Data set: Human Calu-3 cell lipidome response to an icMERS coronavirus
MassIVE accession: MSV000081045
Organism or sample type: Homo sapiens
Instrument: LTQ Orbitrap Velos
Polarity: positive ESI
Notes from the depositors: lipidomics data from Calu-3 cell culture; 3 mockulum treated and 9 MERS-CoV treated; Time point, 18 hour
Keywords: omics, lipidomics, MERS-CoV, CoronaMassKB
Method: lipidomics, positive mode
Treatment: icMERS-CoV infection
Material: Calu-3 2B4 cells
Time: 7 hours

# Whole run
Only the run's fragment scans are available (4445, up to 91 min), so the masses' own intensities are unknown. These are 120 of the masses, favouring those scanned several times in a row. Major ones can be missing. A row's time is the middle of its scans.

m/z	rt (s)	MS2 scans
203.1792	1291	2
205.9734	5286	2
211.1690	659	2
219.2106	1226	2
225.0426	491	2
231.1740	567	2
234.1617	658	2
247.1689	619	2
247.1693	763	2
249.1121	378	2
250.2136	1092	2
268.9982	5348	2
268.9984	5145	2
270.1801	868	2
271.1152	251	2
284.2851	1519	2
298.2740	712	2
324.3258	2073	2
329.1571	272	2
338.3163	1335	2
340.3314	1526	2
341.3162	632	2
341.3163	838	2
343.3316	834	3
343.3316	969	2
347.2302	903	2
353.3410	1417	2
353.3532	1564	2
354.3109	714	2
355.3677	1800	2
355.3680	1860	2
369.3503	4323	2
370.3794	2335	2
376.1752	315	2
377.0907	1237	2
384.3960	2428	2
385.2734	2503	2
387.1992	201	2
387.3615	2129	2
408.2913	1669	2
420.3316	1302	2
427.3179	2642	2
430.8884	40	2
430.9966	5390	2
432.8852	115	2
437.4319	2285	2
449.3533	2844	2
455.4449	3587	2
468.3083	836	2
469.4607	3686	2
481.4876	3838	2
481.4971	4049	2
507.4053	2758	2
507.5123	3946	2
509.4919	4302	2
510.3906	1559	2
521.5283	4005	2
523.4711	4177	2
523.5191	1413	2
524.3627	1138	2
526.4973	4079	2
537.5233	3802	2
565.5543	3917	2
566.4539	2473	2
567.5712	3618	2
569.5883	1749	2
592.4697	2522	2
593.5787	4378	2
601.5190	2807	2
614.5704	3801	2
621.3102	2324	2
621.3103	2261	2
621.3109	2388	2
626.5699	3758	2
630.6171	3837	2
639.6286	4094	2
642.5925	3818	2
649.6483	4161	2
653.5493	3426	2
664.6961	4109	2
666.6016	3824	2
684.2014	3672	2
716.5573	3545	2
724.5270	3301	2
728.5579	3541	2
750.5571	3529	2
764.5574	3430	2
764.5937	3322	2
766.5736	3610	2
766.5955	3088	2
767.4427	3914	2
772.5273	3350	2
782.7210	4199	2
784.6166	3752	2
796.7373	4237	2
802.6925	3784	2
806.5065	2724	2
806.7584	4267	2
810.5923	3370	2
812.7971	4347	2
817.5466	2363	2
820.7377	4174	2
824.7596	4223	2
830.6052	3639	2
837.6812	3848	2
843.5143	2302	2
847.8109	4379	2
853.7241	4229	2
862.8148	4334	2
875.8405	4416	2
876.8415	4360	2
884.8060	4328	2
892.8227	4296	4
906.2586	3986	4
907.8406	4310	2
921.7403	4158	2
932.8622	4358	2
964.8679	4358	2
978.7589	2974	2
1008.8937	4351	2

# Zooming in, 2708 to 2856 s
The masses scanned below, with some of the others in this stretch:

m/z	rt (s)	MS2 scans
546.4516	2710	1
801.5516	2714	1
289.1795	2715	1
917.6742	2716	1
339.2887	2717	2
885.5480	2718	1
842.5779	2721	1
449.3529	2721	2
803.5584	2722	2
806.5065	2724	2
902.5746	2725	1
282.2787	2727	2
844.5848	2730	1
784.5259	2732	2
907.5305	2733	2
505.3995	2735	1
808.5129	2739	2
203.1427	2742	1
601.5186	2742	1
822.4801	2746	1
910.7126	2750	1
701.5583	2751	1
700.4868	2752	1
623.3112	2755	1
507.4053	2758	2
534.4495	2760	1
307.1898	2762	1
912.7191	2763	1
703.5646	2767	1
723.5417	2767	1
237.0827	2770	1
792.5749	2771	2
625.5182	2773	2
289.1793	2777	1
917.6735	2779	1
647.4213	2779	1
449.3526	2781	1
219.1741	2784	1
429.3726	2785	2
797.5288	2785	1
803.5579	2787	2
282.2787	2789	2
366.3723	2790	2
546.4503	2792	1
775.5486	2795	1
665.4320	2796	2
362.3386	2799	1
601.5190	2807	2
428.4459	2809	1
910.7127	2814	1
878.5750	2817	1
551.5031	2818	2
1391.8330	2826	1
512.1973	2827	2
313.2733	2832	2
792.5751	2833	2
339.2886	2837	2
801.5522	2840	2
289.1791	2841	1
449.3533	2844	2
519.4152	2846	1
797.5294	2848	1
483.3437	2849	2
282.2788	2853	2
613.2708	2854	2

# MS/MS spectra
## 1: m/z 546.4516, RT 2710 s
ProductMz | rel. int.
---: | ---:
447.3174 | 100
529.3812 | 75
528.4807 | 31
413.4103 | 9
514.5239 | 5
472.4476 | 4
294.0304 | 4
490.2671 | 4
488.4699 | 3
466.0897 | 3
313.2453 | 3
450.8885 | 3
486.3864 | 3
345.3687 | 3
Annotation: Ion formula probably C34H60NO4+. This scan alone may not settle the call. Much of the strong signal is not assigned to this ion.

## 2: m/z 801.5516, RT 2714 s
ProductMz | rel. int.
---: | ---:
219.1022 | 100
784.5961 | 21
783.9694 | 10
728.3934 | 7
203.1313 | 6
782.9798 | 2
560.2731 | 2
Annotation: Ion C48H73N4O6+, likely [M+NH4]+ of C48H69N3O6; structure open. Another ion of the same compound would help confirm this.
Annotated peaks:
219.1022 = C13H15O3+

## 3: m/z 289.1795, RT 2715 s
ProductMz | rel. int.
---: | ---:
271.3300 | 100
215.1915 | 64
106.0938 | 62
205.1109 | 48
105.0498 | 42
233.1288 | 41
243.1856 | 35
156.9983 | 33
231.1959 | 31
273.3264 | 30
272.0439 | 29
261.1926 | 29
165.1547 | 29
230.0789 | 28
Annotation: Ion formula C18H25O3+; adduct and structure open. This scan alone may not settle the call. Much of the strong signal is not assigned to this ion.

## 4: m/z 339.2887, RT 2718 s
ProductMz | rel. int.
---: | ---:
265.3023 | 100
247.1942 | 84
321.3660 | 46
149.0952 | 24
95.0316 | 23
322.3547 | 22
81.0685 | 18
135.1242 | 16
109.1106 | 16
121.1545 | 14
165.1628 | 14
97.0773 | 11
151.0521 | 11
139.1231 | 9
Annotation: Ion formula C21H39O3+; adduct and structure open. This scan alone may not settle the call.

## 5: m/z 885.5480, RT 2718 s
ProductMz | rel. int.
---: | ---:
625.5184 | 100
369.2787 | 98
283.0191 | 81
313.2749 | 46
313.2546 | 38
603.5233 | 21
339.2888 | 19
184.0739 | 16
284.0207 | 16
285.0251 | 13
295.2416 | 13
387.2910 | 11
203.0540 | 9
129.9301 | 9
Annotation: Ion C47H82O13P+, likely [M+H]+ of C47H81O13P; structure open.
Annotated peaks:
387.2910 = C25H39O3+
369.2787 = C25H37O2+
339.2888 = C21H39O3+
313.2749 = C19H37O3+
295.2416 = C22H31+
203.0540 = C8H11O6+

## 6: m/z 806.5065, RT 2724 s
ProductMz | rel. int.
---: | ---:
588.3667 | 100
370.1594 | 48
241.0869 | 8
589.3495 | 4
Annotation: Ion C48H69N3NaO6+, likely [M+Na]+ of C48H69N3O6; structure open. Likely class: Benzene and substituted derivatives. This scan alone may not settle the call.
Annotated peaks:
370.1594 = C28H20N+
241.0869 = C15H13O3+

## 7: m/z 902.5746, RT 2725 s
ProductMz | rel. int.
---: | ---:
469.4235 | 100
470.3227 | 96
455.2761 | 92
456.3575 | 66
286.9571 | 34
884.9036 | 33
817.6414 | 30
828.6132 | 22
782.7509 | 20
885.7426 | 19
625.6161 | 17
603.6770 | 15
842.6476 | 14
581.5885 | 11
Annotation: Ion formula probably C47H85NO13P+.
Annotated peaks:
625.6161 = C43H79NO+•
581.5885 = C38H77O3+
470.3227 = C22H49NO7P+
469.4235 = C29H57O4+
456.3575 = C30H48O3+•
455.2761 = C21H44O8P+

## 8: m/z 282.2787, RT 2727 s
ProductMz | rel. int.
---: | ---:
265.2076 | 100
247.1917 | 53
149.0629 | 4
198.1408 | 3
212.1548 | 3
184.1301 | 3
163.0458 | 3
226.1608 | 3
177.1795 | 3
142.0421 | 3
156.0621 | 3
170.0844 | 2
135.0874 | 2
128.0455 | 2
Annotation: Ion formula C18H36NO+; adduct and structure open. This scan alone may not settle the call. Much of the strong signal is not assigned to this ion.

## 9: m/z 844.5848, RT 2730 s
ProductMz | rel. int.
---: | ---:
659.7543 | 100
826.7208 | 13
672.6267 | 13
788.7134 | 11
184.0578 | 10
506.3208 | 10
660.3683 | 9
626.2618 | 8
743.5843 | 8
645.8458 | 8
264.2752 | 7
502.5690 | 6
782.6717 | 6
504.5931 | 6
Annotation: Ion formula probably C49H83NO8P+. Much of the strong signal is not assigned to this ion.

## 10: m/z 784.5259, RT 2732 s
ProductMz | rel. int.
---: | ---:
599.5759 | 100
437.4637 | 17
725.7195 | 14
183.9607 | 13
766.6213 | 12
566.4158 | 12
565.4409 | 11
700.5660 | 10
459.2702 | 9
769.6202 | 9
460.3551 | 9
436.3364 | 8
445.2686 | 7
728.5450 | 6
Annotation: Ion formula probably C48H70N3O6+. Another ion of the same compound would help confirm this. Much of the strong signal is not assigned to this ion.

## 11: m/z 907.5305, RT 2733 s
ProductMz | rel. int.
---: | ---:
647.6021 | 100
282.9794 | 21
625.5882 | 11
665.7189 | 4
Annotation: Ion formula C47H81NaO13P+; adduct and structure open. Another ion of the same compound would help confirm this.

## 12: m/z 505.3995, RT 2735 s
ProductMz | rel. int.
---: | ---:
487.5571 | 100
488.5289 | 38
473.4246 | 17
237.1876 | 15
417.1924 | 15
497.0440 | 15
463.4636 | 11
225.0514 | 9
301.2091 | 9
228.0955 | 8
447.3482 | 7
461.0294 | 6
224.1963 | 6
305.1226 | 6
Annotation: Ion formula probably C30H53N2O4+. This scan alone may not settle the call.

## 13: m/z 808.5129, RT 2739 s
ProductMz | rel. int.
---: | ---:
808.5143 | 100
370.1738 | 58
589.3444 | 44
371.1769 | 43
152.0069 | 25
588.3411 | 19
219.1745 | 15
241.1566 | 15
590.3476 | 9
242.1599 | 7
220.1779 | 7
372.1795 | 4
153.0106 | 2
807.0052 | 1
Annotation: Ion formula probably C48H69N3NaO6+. The selected precursor is its M+2 isotope peak.

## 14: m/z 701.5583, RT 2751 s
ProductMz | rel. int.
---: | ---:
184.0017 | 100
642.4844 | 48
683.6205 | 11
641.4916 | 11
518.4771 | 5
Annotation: Ion formula probably C39H78N2O6P+. This scan alone may not settle the call.

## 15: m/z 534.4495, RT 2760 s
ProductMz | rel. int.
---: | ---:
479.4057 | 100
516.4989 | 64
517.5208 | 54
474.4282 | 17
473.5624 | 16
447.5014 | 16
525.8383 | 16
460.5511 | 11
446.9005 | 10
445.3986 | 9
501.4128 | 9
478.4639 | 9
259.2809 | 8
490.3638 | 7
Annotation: Ion formula probably C33H60NO4+. This scan alone may not settle the call.

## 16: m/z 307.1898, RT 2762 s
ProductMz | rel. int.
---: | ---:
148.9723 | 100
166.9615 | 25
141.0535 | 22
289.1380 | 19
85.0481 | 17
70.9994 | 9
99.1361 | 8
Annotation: Ion formula probably C18H27O4+. This scan alone may not settle the call. Much of the strong signal is not assigned to this ion.

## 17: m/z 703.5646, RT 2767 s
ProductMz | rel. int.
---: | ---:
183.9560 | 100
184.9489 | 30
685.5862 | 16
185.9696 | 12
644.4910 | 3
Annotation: Ion formula probably C39H78N2O6P+. The selected precursor is its M+2 isotope peak.

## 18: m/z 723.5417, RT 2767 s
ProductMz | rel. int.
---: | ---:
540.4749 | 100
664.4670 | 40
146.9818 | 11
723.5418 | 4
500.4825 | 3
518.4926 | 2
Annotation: Tentatively the lipid SM 34:2;O2 (C39H77N2O6P, [M+Na]+).
Annotated peaks:
723.5418 = C39H77N2NaO6P+ precursor
664.4670 = C36H68NNaO6P+
146.9818 = C2H5NaO4P+

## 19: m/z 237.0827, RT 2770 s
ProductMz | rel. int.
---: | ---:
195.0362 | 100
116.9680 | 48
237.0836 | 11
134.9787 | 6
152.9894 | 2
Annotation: Reads as inorganic or metal-containing ion.

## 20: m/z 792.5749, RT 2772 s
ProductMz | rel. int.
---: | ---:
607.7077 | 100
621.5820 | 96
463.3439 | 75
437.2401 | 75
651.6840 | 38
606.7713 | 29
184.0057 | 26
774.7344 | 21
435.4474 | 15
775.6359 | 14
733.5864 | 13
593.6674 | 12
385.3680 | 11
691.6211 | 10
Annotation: Ion formula probably C42H83NO10P+.

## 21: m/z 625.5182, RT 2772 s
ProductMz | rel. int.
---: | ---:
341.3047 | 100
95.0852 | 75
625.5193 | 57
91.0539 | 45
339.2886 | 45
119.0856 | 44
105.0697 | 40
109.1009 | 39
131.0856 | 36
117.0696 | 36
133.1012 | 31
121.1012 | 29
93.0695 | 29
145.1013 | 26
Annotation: Ion formula probably C41H69O4+.
Annotated peaks:
625.5193 = C41H69O4+ precursor
341.3047 = C21H41O3+
339.2886 = C21H39O3+
145.1013 = C11H13+
133.1012 = C10H13+
131.0856 = C10H11+
121.1012 = C9H13+
119.0856 = C9H11+
117.0696 = C9H9+
109.1009 = C8H13+
105.0697 = C8H9+
95.0852 = C7H11+
93.0695 = C7H9+
91.0539 = C7H7+

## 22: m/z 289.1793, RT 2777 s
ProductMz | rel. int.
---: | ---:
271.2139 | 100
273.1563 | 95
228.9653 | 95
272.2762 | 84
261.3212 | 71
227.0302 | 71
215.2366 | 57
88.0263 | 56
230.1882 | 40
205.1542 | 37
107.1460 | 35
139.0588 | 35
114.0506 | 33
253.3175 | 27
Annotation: Ion formula probably C18H25O3+. This scan alone may not settle the call. Much of the strong signal is not assigned to this ion.

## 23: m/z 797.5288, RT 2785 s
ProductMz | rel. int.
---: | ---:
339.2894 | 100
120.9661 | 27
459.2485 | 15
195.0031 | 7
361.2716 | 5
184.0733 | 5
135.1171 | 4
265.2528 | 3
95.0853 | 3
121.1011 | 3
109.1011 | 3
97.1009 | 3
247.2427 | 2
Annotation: Ion formula probably C42H79NaO10P+.
Annotated peaks:
361.2716 = C21H38NaO3+
339.2894 = C21H39O3+
195.0031 = C3H9NaO6P+

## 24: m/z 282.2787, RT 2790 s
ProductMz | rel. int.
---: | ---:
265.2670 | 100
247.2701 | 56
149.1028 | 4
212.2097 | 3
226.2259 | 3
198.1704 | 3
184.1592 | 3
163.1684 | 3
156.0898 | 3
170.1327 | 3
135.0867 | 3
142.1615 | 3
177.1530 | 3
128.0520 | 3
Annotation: Ion formula C18H36NO+; adduct and structure open. This scan alone may not settle the call. Much of the strong signal is not assigned to this ion.

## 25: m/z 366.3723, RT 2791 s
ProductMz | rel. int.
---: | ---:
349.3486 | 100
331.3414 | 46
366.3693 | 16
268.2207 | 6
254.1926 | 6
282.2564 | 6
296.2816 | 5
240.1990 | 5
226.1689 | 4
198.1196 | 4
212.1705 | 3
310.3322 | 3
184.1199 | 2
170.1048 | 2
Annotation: Ion formula probably C24H48NO+.

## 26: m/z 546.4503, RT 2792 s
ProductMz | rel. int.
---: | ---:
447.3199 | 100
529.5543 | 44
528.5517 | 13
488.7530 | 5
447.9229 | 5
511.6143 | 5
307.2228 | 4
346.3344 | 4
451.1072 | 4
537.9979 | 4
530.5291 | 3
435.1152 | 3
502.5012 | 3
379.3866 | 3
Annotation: Ion formula probably C34H60NO4+. This scan alone may not settle the call. Much of the strong signal is not assigned to this ion.

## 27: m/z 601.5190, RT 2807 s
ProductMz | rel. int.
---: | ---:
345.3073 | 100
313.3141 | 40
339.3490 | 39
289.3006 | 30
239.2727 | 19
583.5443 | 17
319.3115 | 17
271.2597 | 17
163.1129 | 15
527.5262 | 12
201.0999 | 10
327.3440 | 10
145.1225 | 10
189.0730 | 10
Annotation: Ion formula probably C39H69O4+. This scan alone may not settle the call.

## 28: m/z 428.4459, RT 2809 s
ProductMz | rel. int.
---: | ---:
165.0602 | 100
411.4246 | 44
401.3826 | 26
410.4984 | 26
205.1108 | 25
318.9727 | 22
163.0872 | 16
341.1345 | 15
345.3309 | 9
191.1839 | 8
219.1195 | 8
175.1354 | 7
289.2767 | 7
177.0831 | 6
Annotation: Ion formula probably C27H58NO2+. This scan alone may not settle the call.

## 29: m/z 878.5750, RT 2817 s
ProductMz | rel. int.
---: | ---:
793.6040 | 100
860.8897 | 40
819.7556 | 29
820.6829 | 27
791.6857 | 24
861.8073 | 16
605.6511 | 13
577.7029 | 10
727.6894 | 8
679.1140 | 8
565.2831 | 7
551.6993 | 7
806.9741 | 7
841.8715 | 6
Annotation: Ion formula probably C45H85NO13P+.

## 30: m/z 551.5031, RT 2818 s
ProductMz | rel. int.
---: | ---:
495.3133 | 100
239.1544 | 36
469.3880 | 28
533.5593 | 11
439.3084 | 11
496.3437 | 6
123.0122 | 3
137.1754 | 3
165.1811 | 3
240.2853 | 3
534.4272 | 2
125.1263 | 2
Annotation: Ion formula C35H67O4+; adduct and structure open. This scan alone may not settle the call.

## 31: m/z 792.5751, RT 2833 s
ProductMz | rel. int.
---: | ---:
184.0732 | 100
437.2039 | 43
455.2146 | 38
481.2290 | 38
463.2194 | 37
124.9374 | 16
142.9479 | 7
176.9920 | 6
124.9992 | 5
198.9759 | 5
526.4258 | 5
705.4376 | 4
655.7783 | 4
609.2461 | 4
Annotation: Ion C42H83NO10P+, likely [M+H]+ of C42H82NO10P; structure open. Much of the strong signal is not assigned to this ion.

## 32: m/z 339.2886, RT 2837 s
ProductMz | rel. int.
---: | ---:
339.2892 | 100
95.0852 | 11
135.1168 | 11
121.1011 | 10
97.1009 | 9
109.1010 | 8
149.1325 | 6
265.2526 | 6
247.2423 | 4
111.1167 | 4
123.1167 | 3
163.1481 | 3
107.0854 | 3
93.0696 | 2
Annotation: Ion C21H39O3+, likely [M+H-H2O]+ of C21H40O4; structure open.
Annotated peaks:
339.2892 = C21H39O3+ precursor
265.2526 = C18H33O+
247.2423 = C18H31+
163.1481 = C12H19+
149.1325 = C11H17+
135.1168 = C10H15+
123.1167 = C9H15+
121.1011 = C9H13+
111.1167 = C8H15+
109.1010 = C8H13+
107.0854 = C8H11+
97.1009 = C7H13+
95.0852 = C7H11+
93.0696 = C7H9+

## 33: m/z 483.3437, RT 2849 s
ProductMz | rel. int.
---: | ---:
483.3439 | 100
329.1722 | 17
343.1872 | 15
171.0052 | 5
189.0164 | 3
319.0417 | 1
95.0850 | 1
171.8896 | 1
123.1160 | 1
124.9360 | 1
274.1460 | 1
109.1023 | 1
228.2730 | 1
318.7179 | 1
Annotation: Ion C29H48NaO4+, likely [M+Na]+ of C29H48O4; structure open.
Annotated peaks:
483.3439 = C29H48NaO4+ precursor
343.1872 = C19H28NaO4+
329.1722 = C18H26NaO4+
189.0164 = C8H6NaO4+
123.1160 = C9H15+
95.0850 = C7H11+
Candidates for C29H48O4 [M+Na]+, with the chance of each:
27% 1-O-decyl 2-O-undecyl benzene-1,2-dicarboxylate, CCCCCCCCCCCOC(=O)c1ccccc1C(=O)OCCCCCCCCCC
10% 1-O-decyl 2-O-(9-methyldecyl) benzene-1,2-dicarboxylate, CCCCCCCCCCOC(=O)c1ccccc1C(=O)OCCCCCCCCC(C)C
7% CC(C)CCCCCCCCOC(=O)c1ccccc1C(=O)OCCCCCCCC(C)C
5% 2-O-(8-methylnonyl) 1-O-undecyl benzene-1,2-dicarboxylate, CCCCCCCCCCCOC(=O)c1ccccc1C(=O)OCCCCCCCC(C)C
51% something else

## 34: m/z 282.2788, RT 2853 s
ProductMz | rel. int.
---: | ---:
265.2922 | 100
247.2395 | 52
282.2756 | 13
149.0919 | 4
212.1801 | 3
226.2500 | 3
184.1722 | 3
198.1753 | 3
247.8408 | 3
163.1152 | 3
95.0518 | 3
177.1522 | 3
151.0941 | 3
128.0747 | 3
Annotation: Ion formula probably C18H36NO+. Much of the strong signal is not assigned to this ion.

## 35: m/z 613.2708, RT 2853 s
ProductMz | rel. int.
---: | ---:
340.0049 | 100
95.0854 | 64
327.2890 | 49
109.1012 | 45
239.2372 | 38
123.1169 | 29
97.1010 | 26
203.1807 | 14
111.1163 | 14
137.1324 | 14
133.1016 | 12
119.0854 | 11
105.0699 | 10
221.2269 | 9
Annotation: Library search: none. Ranked ion formulas (unconfirmed): C27H41N4O12+, score 0.09. By mass alone: 137.1324 C10H17+, 133.1016 C10H13+, 123.1169 C9H15+, 119.0854 C9H11+, 111.1163 C8H15+, 109.1012 C8H13+, 105.0699 C8H9+, 97.1010 C7H13+, 95.0854 C7H11+.

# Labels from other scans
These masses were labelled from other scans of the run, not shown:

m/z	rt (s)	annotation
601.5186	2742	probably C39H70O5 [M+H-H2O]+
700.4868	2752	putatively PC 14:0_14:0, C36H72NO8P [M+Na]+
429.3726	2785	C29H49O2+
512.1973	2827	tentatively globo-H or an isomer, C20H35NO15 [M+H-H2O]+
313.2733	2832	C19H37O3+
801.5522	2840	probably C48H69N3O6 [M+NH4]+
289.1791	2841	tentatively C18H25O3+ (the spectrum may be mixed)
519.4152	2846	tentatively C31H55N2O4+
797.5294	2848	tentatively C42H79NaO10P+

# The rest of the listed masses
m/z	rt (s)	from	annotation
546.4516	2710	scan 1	tentatively C34H60NO4+ (the spectrum may be mixed)
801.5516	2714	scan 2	probably C48H69N3O6 [M+NH4]+
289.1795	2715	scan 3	probably C18H25O3+ (the spectrum may be mixed)
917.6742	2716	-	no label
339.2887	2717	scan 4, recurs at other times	probably C21H39O3+ (perhaps background, or a peak's tail)
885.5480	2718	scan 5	probably C47H81O13P [M+H]+
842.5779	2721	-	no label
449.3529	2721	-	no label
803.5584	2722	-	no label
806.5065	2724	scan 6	probably C48H69N3O6 [M+Na]+
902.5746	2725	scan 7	tentatively C47H85NO13P+
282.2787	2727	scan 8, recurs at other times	probably C18H36NO+ (the spectrum may be mixed) (perhaps background, or a peak's tail)
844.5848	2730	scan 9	tentatively C49H83NO8P+ (the spectrum may be mixed)
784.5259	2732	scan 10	tentatively C48H70N3O6+ (the spectrum may be mixed)
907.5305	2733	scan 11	probably C47H81NaO13P+
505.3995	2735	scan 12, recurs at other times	tentatively C30H53N2O4+ (perhaps background, or a peak's tail)
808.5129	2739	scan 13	perhaps an isotope peak of C48H69N3NaO6+
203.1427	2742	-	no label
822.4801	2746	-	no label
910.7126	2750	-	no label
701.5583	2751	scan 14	tentatively C39H78N2O6P+
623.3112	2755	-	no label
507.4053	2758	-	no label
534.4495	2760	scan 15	tentatively C33H60NO4+
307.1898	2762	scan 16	tentatively C18H27O4+ (the spectrum may be mixed)
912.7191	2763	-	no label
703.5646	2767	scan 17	perhaps an isotope peak of C39H78N2O6P+
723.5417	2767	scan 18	tentatively SM 34:2;O2, C39H77N2O6P [M+Na]+
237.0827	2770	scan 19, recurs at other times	probably an inorganic or metal-containing ion (perhaps background, or a peak's tail)
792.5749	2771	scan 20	tentatively C42H83NO10P+
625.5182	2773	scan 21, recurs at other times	tentatively C41H69O4+ (perhaps background, or a peak's tail)
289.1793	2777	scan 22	tentatively C18H25O3+ (the spectrum may be mixed)
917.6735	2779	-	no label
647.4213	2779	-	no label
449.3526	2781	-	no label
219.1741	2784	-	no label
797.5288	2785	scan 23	tentatively C42H79NaO10P+
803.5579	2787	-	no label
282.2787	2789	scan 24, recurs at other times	probably C18H36NO+ (the spectrum may be mixed) (perhaps background, or a peak's tail)
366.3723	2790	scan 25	tentatively C24H48NO+
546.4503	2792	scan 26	tentatively C34H60NO4+ (the spectrum may be mixed)
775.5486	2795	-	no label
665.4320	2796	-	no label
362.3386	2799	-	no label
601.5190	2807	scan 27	tentatively C39H69O4+
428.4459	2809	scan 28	tentatively C27H58NO2+
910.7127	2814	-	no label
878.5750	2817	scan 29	tentatively C45H85NO13P+
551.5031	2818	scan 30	probably C35H67O4+
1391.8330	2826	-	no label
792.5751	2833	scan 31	probably C42H82NO10P [M+H]+ (the spectrum may be mixed)
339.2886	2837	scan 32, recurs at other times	probably C21H40O4 [M+H-H2O]+ (perhaps background, or a peak's tail)
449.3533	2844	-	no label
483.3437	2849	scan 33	probably C29H48O4 [M+Na]+
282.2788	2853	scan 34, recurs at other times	tentatively C18H36NO+ (the spectrum may be mixed) (perhaps background, or a peak's tail)
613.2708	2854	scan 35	no label